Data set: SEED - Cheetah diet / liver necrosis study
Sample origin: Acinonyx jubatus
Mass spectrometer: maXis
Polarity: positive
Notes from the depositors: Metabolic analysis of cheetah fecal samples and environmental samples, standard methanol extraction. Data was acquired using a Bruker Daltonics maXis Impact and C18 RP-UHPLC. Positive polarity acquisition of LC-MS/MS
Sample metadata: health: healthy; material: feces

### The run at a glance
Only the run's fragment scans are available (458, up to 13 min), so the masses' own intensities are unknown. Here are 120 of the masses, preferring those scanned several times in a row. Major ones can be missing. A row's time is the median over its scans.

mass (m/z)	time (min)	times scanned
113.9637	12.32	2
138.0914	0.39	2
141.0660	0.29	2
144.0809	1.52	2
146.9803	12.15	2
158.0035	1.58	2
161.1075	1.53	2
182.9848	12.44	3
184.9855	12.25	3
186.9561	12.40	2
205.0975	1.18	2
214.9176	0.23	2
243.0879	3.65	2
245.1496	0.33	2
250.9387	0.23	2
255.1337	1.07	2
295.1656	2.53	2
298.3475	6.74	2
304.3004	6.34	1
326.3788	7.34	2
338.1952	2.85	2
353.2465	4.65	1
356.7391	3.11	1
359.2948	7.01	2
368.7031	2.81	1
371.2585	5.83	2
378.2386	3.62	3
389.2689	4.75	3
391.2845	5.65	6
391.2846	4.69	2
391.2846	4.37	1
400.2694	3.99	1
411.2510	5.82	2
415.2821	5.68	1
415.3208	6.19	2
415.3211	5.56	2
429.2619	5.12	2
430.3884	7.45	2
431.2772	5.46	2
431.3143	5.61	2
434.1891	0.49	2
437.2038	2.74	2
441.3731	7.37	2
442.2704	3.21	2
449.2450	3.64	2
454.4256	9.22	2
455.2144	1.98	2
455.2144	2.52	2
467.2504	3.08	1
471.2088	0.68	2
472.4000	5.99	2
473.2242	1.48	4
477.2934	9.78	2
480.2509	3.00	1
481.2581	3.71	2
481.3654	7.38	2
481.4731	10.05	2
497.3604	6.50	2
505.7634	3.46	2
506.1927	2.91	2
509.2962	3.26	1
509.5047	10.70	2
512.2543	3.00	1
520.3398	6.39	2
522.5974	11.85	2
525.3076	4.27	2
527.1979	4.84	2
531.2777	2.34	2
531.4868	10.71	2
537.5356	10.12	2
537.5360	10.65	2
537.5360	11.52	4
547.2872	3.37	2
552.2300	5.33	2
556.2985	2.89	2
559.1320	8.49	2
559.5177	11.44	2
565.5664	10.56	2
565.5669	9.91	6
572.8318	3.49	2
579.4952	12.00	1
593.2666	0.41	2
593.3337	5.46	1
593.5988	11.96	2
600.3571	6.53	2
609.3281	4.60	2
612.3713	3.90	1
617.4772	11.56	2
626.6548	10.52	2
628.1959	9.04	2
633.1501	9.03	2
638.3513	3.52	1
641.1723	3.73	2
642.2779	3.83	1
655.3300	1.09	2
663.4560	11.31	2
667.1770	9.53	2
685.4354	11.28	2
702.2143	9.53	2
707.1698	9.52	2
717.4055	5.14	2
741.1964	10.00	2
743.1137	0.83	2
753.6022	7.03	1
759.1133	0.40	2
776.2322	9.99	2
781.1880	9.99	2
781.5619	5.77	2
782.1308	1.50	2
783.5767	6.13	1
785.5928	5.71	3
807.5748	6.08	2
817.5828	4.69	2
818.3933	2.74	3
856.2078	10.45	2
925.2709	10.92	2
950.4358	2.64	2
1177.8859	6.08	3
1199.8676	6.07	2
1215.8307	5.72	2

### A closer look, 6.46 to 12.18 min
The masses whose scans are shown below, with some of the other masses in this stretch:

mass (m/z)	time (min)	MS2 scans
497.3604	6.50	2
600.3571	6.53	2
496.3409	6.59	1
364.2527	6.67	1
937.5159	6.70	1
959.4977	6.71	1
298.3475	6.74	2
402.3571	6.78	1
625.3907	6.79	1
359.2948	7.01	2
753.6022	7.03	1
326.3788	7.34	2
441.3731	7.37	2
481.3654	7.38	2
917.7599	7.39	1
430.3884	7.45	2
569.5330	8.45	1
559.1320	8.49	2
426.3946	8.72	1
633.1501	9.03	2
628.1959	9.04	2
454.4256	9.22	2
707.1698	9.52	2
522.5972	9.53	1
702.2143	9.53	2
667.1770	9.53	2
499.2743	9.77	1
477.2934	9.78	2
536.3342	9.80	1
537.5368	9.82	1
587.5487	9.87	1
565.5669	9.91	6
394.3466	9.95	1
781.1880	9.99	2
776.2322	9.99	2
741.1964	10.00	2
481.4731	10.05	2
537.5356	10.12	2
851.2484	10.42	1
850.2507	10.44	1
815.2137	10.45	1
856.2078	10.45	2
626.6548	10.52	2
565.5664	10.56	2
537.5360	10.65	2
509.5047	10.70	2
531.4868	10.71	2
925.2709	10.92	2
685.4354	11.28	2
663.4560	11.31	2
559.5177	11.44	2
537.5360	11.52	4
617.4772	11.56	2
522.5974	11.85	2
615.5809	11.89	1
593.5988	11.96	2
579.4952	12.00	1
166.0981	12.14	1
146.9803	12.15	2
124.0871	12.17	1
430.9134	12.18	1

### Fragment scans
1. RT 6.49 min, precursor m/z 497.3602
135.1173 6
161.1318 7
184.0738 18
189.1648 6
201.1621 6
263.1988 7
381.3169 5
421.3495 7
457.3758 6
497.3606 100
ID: By mass alone: 135.1173 C10H15+. No formula scored well. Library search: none.

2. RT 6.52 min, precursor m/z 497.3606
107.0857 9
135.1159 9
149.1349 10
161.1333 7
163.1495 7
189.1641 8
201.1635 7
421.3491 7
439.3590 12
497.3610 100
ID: Ion formula probably C30H50NaO4+. A better scan would help confirm this. (p = 0.74).
Annotated peaks: 497.3610 = precursor; 201.1635 = C15H21+; 189.1641 = C14H21+; 161.1333 = C12H17+; 135.1159 = C10H15+; 107.0857 = C8H11+

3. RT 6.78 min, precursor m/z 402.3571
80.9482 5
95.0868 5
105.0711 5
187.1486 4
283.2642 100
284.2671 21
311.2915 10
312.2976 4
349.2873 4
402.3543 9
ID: The ion is C23H48NO4+. A better scan would help confirm this. (p = 0.91).
Annotated peaks: 402.3543 = precursor; 283.2642 = C18H35O2+; 187.1486 = C14H19+

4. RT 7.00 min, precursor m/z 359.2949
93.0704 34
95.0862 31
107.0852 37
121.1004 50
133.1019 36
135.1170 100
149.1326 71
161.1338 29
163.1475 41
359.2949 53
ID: Tentatively Lithocholic acid, CC(CCC(=O)O)C1CCC2C3CCC4CC(O)CCC4(C)C3CCC12C or a related isomer (C24H40O3, [M+H-H2O]+). (p = 0.54). Class: Steroids and steroid derivatives.
Structure candidates for C24H40O3 [M+H-H2O]+, most likely first: Lithocholic acid, CC(CCC(=O)O)C1CCC2C3CCC4CC(O)CCC4(C)C3CCC12C, p=47%; CC(CCC(=O)O)C1CCC2C3CCC4CCCC(O)C4(C)C3CCC12C, p=4%; CC(CCC1CCC2C3CCC4CC(O)CCC4(C)C3CCC12C)C(=O)O, p=3%; none of these, p=46%
Annotated peaks: 359.2949 = precursor; 163.1475 = C12H19+; 149.1326 = C11H17+; 135.1170 = C10H15+; 133.1019 = C10H13+; 121.1004 = C9H13+; 107.0852 = C8H11+; 95.0862 = C7H11+; 93.0704 = C7H9+

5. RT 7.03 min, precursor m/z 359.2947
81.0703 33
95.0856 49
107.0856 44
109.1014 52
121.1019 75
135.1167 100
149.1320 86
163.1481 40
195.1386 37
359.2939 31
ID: Tentatively Lithocholic acid, CC(CCC(=O)O)C1CCC2C3CCC4CC(O)CCC4(C)C3CCC12C (C24H40O3, [M+H-H2O]+). (p = 0.60). Class: Steroids and steroid derivatives.
Structure candidates for C24H40O3 [M+H-H2O]+, most likely first: Lithocholic acid, CC(CCC(=O)O)C1CCC2C3CCC4CC(O)CCC4(C)C3CCC12C, p=60%; CC(CCC(=O)O)C1CCC2C3CCC4CCCC(O)C4(C)C3CCC12C, p=4%; 7alpha-Hydroxy-5beta-cholan-24-oic Acid, CC(CCC(=O)O)C1CCC2C3C(O)CC4CCCCC4(C)C3CCC12C, p=3%; none of these, p=33%
Annotated peaks: 359.2939 = precursor; 195.1386 = C12H19O2+; 163.1481 = C12H19+; 149.1320 = C11H17+; 135.1167 = C10H15+; 121.1019 = C9H13+; 109.1014 = C8H13+; 107.0856 = C8H11+; 95.0856 = C7H11+; 81.0703 = C6H9+

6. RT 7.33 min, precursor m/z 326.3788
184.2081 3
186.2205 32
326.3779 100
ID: The ion is C22H48N+. A better scan would help confirm this.

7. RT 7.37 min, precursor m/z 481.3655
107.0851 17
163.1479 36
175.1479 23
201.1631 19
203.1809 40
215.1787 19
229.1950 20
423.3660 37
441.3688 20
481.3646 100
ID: Likely formula C30H50O3 ([M+Na]+, ion C30H50NaO3+). (p = 0.85).
Annotated peaks: 481.3646 = precursor; 229.1950 = C17H25+; 215.1787 = C16H23+; 201.1631 = C15H21+; 175.1479 = C13H19+; 163.1479 = C12H19+; 107.0851 = C8H11+

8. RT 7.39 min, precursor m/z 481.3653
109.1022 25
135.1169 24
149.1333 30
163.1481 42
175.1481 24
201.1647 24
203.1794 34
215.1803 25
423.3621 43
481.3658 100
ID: Likely formula C30H50O3 ([M+Na]+, ion C30H50NaO3+). (p = 0.86).
Annotated peaks: 481.3658 = precursor; 423.3621 = C30H47O+; 215.1803 = C16H23+; 203.1794 = C15H23+; 201.1647 = C15H21+; 175.1481 = C13H19+; 163.1481 = C12H19+; 149.1333 = C11H17+; 135.1169 = C10H15+; 109.1022 = C8H13+

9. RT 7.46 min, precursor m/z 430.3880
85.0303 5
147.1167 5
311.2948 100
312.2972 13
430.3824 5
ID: Ion formula probably C25H52NO4+. (p = 0.87).
Structure candidates for C25H52NO4 [M]+, most likely first: bis(2-hydroxyethyl)-methyl-(2-octadecanoyloxyethyl)azanium, CCCCCCCCCCCCCCCCCC(=O)OCC[N+](C)(CCO)CCO, p=45%; none of these, p=55%
Annotated peaks: 311.2948 = C20H39O2+; 147.1167 = C11H15+

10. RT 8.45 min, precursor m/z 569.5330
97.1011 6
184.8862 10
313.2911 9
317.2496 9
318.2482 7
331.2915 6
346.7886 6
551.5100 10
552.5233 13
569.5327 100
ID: Reads as inorganic or metal-containing ion. A better scan would help confirm this. (p = 0.78)

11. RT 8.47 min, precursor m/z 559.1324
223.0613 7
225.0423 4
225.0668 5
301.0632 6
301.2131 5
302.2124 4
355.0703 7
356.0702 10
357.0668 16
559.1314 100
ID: Reads as siloxane background ion. A better scan would help confirm this. (p = 0.93)

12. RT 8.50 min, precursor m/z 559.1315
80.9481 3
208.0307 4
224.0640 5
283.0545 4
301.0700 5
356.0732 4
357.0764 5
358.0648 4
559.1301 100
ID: Reads as siloxane background ion. A better scan would help confirm this. (p = 0.93)

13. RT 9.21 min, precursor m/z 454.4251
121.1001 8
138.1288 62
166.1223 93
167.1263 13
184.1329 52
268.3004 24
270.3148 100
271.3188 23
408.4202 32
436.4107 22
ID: Likely formula C28H55NO3 ([M+H]+, ion C28H56NO3+). (p = 0.86). Class: Fatty Acyls. A better scan would help confirm this.
Structure candidates for C28H55NO3 [M+H]+, most likely first: 6-(docosanoylamino)hexanoic acid, CCCCCCCCCCCCCCCCCCCCCC(=O)NCCCCCC(=O)O, p=34%; 10-(octadecylamino)-10-oxodecanoic acid, CCCCCCCCCCCCCCCCCCNC(=O)CCCCCCCCC(=O)O, p=10%; none of these, p=56%
Annotated peaks: 408.4202 = C27H54NO+ (loss of CH2O2); 270.3148 = C18H40N+; 268.3004 = C18H38N+; 184.1329 = C10H18NO2+; 166.1223 = C10H16NO+; 138.1288 = C9H16N+

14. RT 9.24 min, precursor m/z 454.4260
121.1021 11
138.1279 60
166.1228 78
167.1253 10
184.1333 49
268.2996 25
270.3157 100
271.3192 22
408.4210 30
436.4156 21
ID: Tentatively 10-(octadecylamino)-10-oxodecanoic acid, CCCCCCCCCCCCCCCCCCNC(=O)CCCCCCCCC(=O)O or a related isomer (C28H55NO3, [M+H]+). (p = 0.69). Class: Fatty Acyls.
Annotated peaks: 436.4156 = C28H54NO2+ (loss of H2O); 408.4210 = C27H54NO+ (loss of CH2O2); 270.3157 = C18H40N+; 268.2996 = C18H38N+; 184.1333 = C10H18NO2+; 166.1228 = C10H16NO+; 138.1279 = C9H16N+; 121.1021 = C9H13+

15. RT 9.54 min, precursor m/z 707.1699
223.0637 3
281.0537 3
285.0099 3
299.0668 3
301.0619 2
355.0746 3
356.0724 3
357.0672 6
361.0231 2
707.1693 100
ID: Reads as siloxane background ion. A better scan would help confirm this. (p = 0.93)

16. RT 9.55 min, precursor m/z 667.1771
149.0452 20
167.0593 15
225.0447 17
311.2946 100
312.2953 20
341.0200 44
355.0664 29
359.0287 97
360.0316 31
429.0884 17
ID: Reads as siloxane background ion. (p = 0.95)

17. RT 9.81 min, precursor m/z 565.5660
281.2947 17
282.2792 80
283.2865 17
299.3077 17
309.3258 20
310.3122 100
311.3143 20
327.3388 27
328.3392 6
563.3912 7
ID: Ion formula probably C36H73N2O2+. The call may need more than this one scan.

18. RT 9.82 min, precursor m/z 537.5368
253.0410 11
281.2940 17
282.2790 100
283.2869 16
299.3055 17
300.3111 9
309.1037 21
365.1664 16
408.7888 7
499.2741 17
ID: Tentatively N-[2-(hexadecanoylamino)ethyl]hexadecanamide, CCCCCCCCCCCCCCCC(=O)NCCNC(=O)CCCCCCCCCCCCCCC or a related isomer (C34H68N2O2, [M+H]+). (p = 0.61). Class: Fatty Acyls.
Annotated peaks: 299.3055 = C18H39N2O+; 282.2790 = C18H36NO+

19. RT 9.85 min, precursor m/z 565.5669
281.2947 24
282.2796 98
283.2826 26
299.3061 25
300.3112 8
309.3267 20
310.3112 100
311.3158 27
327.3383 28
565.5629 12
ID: Likely N-[2-(hexadecanoylamino)ethyl]octadecanamide, CCCCCCCCCCCCCCCCCC(=O)NCCNC(=O)CCCCCCCCCCCCCCC or a close isomer (C36H72N2O2, [M+H]+). (p = 0.73). Class: Fatty Acyls.
Annotated peaks: 565.5629 = precursor; 327.3383 = C20H43N2O+; 310.3112 = C20H40NO+; 309.3267 = C20H41N2+; 299.3061 = C18H39N2O+; 282.2796 = C18H36NO+; 281.2947 = C18H37N2+

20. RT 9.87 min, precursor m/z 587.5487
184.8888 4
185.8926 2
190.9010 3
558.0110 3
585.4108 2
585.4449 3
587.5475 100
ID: Elutes with scan 19, and together they fit one molecule, C36H72N2O2, as [M+H]+ there and [M+Na]+ here. That would make the ion C36H72N2NaO2+.

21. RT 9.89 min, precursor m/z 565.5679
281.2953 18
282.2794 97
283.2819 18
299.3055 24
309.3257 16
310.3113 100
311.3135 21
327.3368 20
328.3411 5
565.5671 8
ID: Likely N-[2-(hexadecanoylamino)ethyl]octadecanamide, CCCCCCCCCCCCCCCCCC(=O)NCCNC(=O)CCCCCCCCCCCCCCC or a close isomer (C36H72N2O2, [M+H]+). (p = 0.73). Class: Fatty Acyls.
Annotated peaks: 565.5671 = precursor; 327.3368 = C20H43N2O+; 310.3113 = C20H40NO+; 309.3257 = C20H41N2+; 299.3055 = C18H39N2O+; 282.2794 = C18H36NO+; 281.2953 = C18H37N2+

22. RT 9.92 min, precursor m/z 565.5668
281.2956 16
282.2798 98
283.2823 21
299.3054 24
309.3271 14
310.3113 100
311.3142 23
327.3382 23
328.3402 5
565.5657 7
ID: Likely N-[2-(hexadecanoylamino)ethyl]octadecanamide, CCCCCCCCCCCCCCCCCC(=O)NCCNC(=O)CCCCCCCCCCCCCCC or a close isomer (C36H72N2O2, [M+H]+). (p = 0.73). Class: Fatty Acyls.
Annotated peaks: 565.5657 = precursor; 327.3382 = C20H43N2O+; 310.3113 = C20H40NO+; 309.3271 = C20H41N2+; 299.3054 = C18H39N2O+; 282.2798 = C18H36NO+; 281.2956 = C18H37N2+

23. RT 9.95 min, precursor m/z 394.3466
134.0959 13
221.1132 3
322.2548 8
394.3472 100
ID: Tentatively DODPA, CC(C)(C)CC(C)(C)c1ccc(Nc2ccc(C(C)(C)CC(C)(C)C)cc2)cc1 (C28H43N, [M+H]+). (p = 0.60). Class: Benzene and substituted derivatives. A better scan would help confirm this.
Structure candidates for C28H43N [M+H]+, most likely first: DODPA, CC(C)(C)CC(C)(C)c1ccc(Nc2ccc(C(C)(C)CC(C)(C)C)cc2)cc1, p=60%; CCC(C)CC(C)(C)c1ccc(Nc2ccc(C(C)(C)CC(C)(C)C)cc2)cc1, p=4%; CC(C)CCC(C)(C)c1ccc(Nc2ccc(C(C)(C)CC(C)(C)C)cc2)cc1, p=3%; none of these, p=33%
Annotated peaks: 394.3472 = precursor; 134.0959 = C9H12N+

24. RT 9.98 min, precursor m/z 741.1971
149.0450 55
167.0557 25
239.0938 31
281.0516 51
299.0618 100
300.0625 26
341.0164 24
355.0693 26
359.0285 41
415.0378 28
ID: By mass alone: 149.0450 C5H9O5+. No formula scored well. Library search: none.

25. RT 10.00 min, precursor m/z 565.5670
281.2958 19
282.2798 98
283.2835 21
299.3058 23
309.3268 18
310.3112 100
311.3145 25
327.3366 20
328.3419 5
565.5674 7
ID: Likely N-[2-(hexadecanoylamino)ethyl]octadecanamide, CCCCCCCCCCCCCCCCCC(=O)NCCNC(=O)CCCCCCCCCCCCCCC or a close isomer (C36H72N2O2, [M+H]+). (p = 0.73). Class: Fatty Acyls.
Annotated peaks: 565.5674 = precursor; 327.3366 = C20H43N2O+; 310.3112 = C20H40NO+; 309.3268 = C20H41N2+; 299.3058 = C18H39N2O+; 282.2798 = C18H36NO+; 281.2958 = C18H37N2+

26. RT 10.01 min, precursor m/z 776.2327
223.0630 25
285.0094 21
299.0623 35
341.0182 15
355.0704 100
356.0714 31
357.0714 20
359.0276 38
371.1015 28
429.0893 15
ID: Reads as siloxane background ion. (p = 0.95)

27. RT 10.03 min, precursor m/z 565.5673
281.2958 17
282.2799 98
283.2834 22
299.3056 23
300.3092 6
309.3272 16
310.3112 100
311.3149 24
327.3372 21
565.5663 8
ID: Likely N-[2-(hexadecanoylamino)ethyl]octadecanamide, CCCCCCCCCCCCCCCCCC(=O)NCCNC(=O)CCCCCCCCCCCCCCC or a close isomer (C36H72N2O2, [M+H]+). (p = 0.73). Class: Fatty Acyls.
Annotated peaks: 565.5663 = precursor; 327.3372 = C20H43N2O+; 310.3112 = C20H40NO+; 309.3272 = C20H41N2+; 299.3056 = C18H39N2O+; 282.2799 = C18H36NO+; 281.2958 = C18H37N2+

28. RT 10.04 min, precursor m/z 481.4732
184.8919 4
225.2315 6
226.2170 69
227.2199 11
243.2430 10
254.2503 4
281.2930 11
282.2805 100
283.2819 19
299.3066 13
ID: Likely formula C30H60N2O2 ([M+H]+, ion C30H61N2O2+).

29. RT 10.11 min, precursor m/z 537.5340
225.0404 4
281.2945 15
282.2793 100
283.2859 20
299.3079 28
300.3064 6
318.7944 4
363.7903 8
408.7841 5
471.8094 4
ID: Tentatively N-[2-(hexadecanoylamino)ethyl]hexadecanamide, CCCCCCCCCCCCCCCC(=O)NCCNC(=O)CCCCCCCCCCCCCCC or a related isomer (C34H68N2O2, [M+H]+). (p = 0.64). Class: Fatty Acyls.
Annotated peaks: 282.2793 = C18H36NO+; 281.2945 = C18H37N2+

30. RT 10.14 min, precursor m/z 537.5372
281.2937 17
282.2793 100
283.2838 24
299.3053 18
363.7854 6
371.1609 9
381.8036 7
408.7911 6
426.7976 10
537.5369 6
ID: Tentatively N-[2-(hexadecanoylamino)ethyl]hexadecanamide, CCCCCCCCCCCCCCCC(=O)NCCNC(=O)CCCCCCCCCCCCCCC or a related isomer (C34H68N2O2, [M+H]+). (p = 0.65). Class: Fatty Acyls. A better scan would help confirm this.
Annotated peaks: 537.5369 = precursor; 299.3053 = C18H39N2O+; 282.2793 = C18H36NO+

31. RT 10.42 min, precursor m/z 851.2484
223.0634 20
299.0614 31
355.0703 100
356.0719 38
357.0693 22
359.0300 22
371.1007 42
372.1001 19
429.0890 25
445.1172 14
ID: Reads as siloxane background ion. (p = 0.95)

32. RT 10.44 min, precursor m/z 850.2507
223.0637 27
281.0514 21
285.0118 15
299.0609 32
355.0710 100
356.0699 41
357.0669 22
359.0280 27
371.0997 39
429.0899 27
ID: No formula scored well. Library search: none.

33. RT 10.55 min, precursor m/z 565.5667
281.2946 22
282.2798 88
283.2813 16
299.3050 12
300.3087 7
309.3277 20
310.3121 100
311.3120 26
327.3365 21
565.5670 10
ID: The ion is C36H73N2O2+.

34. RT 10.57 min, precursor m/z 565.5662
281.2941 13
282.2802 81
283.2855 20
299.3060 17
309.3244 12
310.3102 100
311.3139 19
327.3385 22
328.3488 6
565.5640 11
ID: Likely N-[2-(hexadecanoylamino)ethyl]octadecanamide, CCCCCCCCCCCCCCCCCC(=O)NCCNC(=O)CCCCCCCCCCCCCCC or a close isomer (C36H72N2O2, [M+H]+). (p = 0.73). Class: Fatty Acyls.
Annotated peaks: 565.5640 = precursor; 310.3102 = C20H40NO+; 299.3060 = C18H39N2O+; 282.2802 = C18H36NO+

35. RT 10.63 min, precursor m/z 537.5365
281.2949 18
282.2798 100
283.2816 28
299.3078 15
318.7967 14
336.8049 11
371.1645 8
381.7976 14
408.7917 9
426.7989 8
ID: Tentatively N-[2-(hexadecanoylamino)ethyl]hexadecanamide, CCCCCCCCCCCCCCCC(=O)NCCNC(=O)CCCCCCCCCCCCCCC or a related isomer (C34H68N2O2, [M+H]+). (p = 0.65). Class: Fatty Acyls.
Annotated peaks: 282.2798 = C18H36NO+; 281.2949 = C18H37N2+

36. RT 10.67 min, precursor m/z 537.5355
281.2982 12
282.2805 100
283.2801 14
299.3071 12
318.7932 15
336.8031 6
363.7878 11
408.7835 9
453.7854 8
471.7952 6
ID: The ion is C34H69N2O2+.

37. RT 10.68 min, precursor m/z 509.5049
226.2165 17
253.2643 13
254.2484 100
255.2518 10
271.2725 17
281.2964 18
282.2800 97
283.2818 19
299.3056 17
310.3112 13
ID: Tentatively N-[2-(tetradecanoylamino)ethyl]hexadecanamide, CCCCCCCCCCCCCCCC(=O)NCCNC(=O)CCCCCCCCCCCCC or a related isomer (C32H64N2O2, [M+H]+). (p = 0.50). Class: Fatty Acyls.
Annotated peaks: 310.3112 = C20H40NO+; 299.3056 = C18H39N2O+; 282.2800 = C18H36NO+; 254.2484 = C16H32NO+; 253.2643 = C16H33N2+; 226.2165 = C14H28NO+

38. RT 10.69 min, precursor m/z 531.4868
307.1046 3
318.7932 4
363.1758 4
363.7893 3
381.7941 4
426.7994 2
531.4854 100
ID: Appears at about the same time as scan 37, and the two masses fit one molecule, C32H64N2O2, as [M+H]+ there and [M+Na]+ here. The ion is then C32H64N2NaO2+.

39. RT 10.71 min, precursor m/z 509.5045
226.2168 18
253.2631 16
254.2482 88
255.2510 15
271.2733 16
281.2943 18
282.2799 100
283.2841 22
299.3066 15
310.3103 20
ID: Tentatively N-[2-(tetradecanoylamino)ethyl]hexadecanamide, CCCCCCCCCCCCCCCC(=O)NCCNC(=O)CCCCCCCCCCCCC or a related isomer (C32H64N2O2, [M+H]+). (p = 0.50). Class: Fatty Acyls.
Annotated peaks: 310.3103 = C20H40NO+; 299.3066 = C18H39N2O+; 282.2799 = C18H36NO+; 254.2482 = C16H32NO+; 253.2631 = C16H33N2+; 226.2168 = C14H28NO+

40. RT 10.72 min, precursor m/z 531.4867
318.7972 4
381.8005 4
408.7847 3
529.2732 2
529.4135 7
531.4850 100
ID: Elutes with scan 37, and the two masses fit one molecule, C32H64N2O2, as [M+H]+ there and [M+Na]+ here. The ion is then C32H64N2NaO2+.

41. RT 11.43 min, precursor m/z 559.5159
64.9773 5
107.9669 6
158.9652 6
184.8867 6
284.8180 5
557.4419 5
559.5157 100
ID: The ion is C34H68N2NaO2+. Another ion of the same compound would help confirm this.

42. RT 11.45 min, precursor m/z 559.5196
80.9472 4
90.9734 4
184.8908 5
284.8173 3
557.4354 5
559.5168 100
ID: Reads as inorganic or metal-containing ion. A better scan would help confirm this. (p = 0.78)

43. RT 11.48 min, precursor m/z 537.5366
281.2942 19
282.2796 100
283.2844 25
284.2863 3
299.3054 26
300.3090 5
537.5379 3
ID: Tentatively N-[2-(hexadecanoylamino)ethyl]hexadecanamide, CCCCCCCCCCCCCCCC(=O)NCCNC(=O)CCCCCCCCCCCCCCC or a related isomer (C34H68N2O2, [M+H]+). (p = 0.68). Class: Fatty Acyls.
Annotated peaks: 537.5379 = precursor; 299.3054 = C18H39N2O+; 282.2796 = C18H36NO+

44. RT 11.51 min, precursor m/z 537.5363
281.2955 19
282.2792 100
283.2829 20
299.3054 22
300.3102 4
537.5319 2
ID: Tentatively N-[2-(hexadecanoylamino)ethyl]hexadecanamide, CCCCCCCCCCCCCCCC(=O)NCCNC(=O)CCCCCCCCCCCCCCC or a related isomer (C34H68N2O2, [M+H]+). (p = 0.68). Class: Fatty Acyls.
Annotated peaks: 537.5319 = precursor; 299.3054 = C18H39N2O+; 282.2792 = C18H36NO+; 281.2955 = C18H37N2+

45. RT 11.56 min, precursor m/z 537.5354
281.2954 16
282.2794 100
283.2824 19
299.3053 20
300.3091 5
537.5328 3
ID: Tentatively N-[2-(hexadecanoylamino)ethyl]hexadecanamide, CCCCCCCCCCCCCCCC(=O)NCCNC(=O)CCCCCCCCCCCCCCC or a related isomer (C34H68N2O2, [M+H]+). (p = 0.68). Class: Fatty Acyls.
Annotated peaks: 537.5328 = precursor; 299.3053 = C18H39N2O+; 282.2794 = C18H36NO+; 281.2954 = C18H37N2+

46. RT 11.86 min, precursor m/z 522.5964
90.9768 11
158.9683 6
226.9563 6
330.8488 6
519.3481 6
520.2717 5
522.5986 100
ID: Reads as inorganic or metal-containing ion. (p = 0.65)

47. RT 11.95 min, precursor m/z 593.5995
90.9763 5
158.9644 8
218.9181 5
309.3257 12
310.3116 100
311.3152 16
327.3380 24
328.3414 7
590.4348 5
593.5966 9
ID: Ion formula probably C38H77N2O2+. The call may need more than this one scan. (p = 0.75).
Structure candidates for C38H76N2O2 [M+H]+, most likely first: CCCCCCCCCCCCCCCCCC(=O)NCCNC(=O)CCCCCCCCCCCCCCCCC, p=52%; N-(2-aminoethyl)-N-octadecanoyloctadecanamide, CCCCCCCCCCCCCCCCCC(=O)N(CCN)C(=O)CCCCCCCCCCCCCCCCC, p=3%; none of these, p=45%
Annotated peaks: 593.5966 = precursor; 327.3380 = C20H43N2O+; 310.3116 = C20H40NO+; 309.3257 = C20H41N2+

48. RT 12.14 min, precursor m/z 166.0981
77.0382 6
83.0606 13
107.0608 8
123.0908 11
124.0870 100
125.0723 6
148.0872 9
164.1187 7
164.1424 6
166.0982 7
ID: Likely formula C8H11N3O ([M+H]+, ion C8H12N3O+). A better scan would help confirm this. (p = 0.88).
Annotated peaks: 166.0982 = precursor; 148.0872 = C8H10N3+ (loss of H2O); 124.0870 = C6H10N3+ (loss of C2H2O); 123.0908 = C7H11N2+ (loss of HNCO); 107.0608 = C6H7N2+ (loss of C2H5NO); 83.0606 = C4H7N2+ (loss of C4H5NO); 77.0382 = C6H5+ (loss of C2H7N3O)

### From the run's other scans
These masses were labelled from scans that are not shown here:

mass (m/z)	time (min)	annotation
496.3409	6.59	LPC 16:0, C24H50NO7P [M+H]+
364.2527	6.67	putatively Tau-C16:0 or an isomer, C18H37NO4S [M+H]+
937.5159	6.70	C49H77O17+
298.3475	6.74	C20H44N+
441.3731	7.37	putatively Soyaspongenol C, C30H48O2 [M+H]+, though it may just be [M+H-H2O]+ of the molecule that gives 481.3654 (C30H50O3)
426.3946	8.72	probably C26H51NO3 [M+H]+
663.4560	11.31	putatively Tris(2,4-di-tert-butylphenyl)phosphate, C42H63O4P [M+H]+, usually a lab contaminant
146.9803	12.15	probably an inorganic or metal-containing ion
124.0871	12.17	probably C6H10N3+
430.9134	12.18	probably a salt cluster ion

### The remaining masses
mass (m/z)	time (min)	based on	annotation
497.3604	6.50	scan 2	tentatively C30H50NaO4+
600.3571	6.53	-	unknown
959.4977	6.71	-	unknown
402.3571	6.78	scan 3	probably C23H48NO4+
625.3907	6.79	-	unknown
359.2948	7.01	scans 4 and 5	tentatively Lithocholic acid or an isomer, C24H40O3 [M+H-H2O]+
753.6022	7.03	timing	probably [2M+H]+ of the molecule that gives 359.2948 (tentatively Lithocholic acid or an isomer)
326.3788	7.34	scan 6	probably C22H48N+
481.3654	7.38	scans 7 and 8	probably C30H50O3 [M+Na]+
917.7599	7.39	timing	probably [2M+H]+ of the molecule that gives 481.3654 (C30H50O3)
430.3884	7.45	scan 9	tentatively C25H52NO4+
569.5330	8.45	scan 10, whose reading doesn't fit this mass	unknown
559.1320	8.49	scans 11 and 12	probably a siloxane background ion
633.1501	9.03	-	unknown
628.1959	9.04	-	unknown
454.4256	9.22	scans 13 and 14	tentatively 10-(octadecylamino)-10-oxodecanoic acid or an isomer, C28H55NO3 [M+H]+, usually a lab contaminant
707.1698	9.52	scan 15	probably a siloxane background ion
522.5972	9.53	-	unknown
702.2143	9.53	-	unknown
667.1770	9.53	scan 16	probably a siloxane background ion
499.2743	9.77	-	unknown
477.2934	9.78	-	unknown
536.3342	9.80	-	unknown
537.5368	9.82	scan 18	tentatively N-[2-(hexadecanoylamino)ethyl]hexadecanamide or an isomer, C34H68N2O2 [M+H]+, usually a lab contaminant
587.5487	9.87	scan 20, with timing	probably [M+Na]+ of the molecule that gives 565.5669 (likely N-[2-(hexadecanoylamino)ethyl]octadecanamide or an isomer), usually a lab contaminant
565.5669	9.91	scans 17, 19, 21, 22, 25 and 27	likely N-[2-(hexadecanoylamino)ethyl]octadecanamide or an isomer, C36H72N2O2 [M+H]+, usually a lab contaminant
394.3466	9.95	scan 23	tentatively DODPA, C28H43N [M+H]+, usually a lab contaminant
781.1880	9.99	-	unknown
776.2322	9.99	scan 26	probably a siloxane background ion
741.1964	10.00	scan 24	unknown
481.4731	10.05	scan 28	probably C30H60N2O2 [M+H]+
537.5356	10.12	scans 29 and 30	tentatively N-[2-(hexadecanoylamino)ethyl]hexadecanamide or an isomer, C34H68N2O2 [M+H]+, usually a lab contaminant
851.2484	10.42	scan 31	probably a siloxane background ion
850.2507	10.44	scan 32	unknown
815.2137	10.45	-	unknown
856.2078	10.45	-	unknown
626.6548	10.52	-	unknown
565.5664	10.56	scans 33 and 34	likely N-[2-(hexadecanoylamino)ethyl]octadecanamide or an isomer, C36H72N2O2 [M+H]+, usually a lab contaminant
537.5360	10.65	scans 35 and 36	tentatively N-[2-(hexadecanoylamino)ethyl]hexadecanamide or an isomer, C34H68N2O2 [M+H]+, usually a lab contaminant
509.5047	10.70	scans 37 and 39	tentatively N-[2-(tetradecanoylamino)ethyl]hexadecanamide or an isomer, C32H64N2O2 [M+H]+, usually a lab contaminant
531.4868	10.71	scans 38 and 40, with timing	probably [M+Na]+ of the molecule that gives 509.5047 (C32H64N2O2), usually a lab contaminant
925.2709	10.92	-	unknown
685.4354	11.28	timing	probably [M+Na]+ of the molecule that gives 663.4560 (putatively Tris(2,4-di-tert-butylphenyl)phosphate), usually a lab contaminant
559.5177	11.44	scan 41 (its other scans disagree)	probably C34H68N2NaO2+
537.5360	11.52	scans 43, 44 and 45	tentatively N-[2-(hexadecanoylamino)ethyl]hexadecanamide or an isomer, C34H68N2O2 [M+H]+, usually a lab contaminant
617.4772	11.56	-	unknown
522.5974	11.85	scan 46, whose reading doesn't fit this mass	unknown
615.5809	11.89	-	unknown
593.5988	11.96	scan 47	tentatively C38H77N2O2+
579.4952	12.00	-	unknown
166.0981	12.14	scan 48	probably C8H11N3O [M+H]+

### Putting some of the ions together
- At 7.01 min, 2 masses probably come from one molecule, tentatively Lithocholic acid or an isomer (C24H40O3): 359.2948 [M+H-H2O]+ and 753.6022 [2M+H]+.
- At 7.38 min, 2 masses probably come from one molecule, C30H50O3: 481.3654 [M+Na]+ and 917.7599 [2M+H]+.
- At 9.91 min, 2 masses probably come from one molecule, likely N-[2-(hexadecanoylamino)ethyl]octadecanamide or an isomer (C36H72N2O2), usually a lab contaminant: 565.5669 [M+H]+ and 587.5487 [M+Na]+.
- At 10.70 min, 2 masses probably come from one molecule, tentatively N-[2-(tetradecanoylamino)ethyl]hexadecanamide or an isomer (C32H64N2O2), usually a lab contaminant: 509.5047 [M+H]+ and 531.4868 [M+Na]+.
- At 11.31 min, 2 masses probably come from one molecule, putatively Tris(2,4-di-tert-butylphenyl)phosphate (C42H63O4P), usually a lab contaminant: 663.4560 [M+H]+ and 685.4354 [M+Na]+.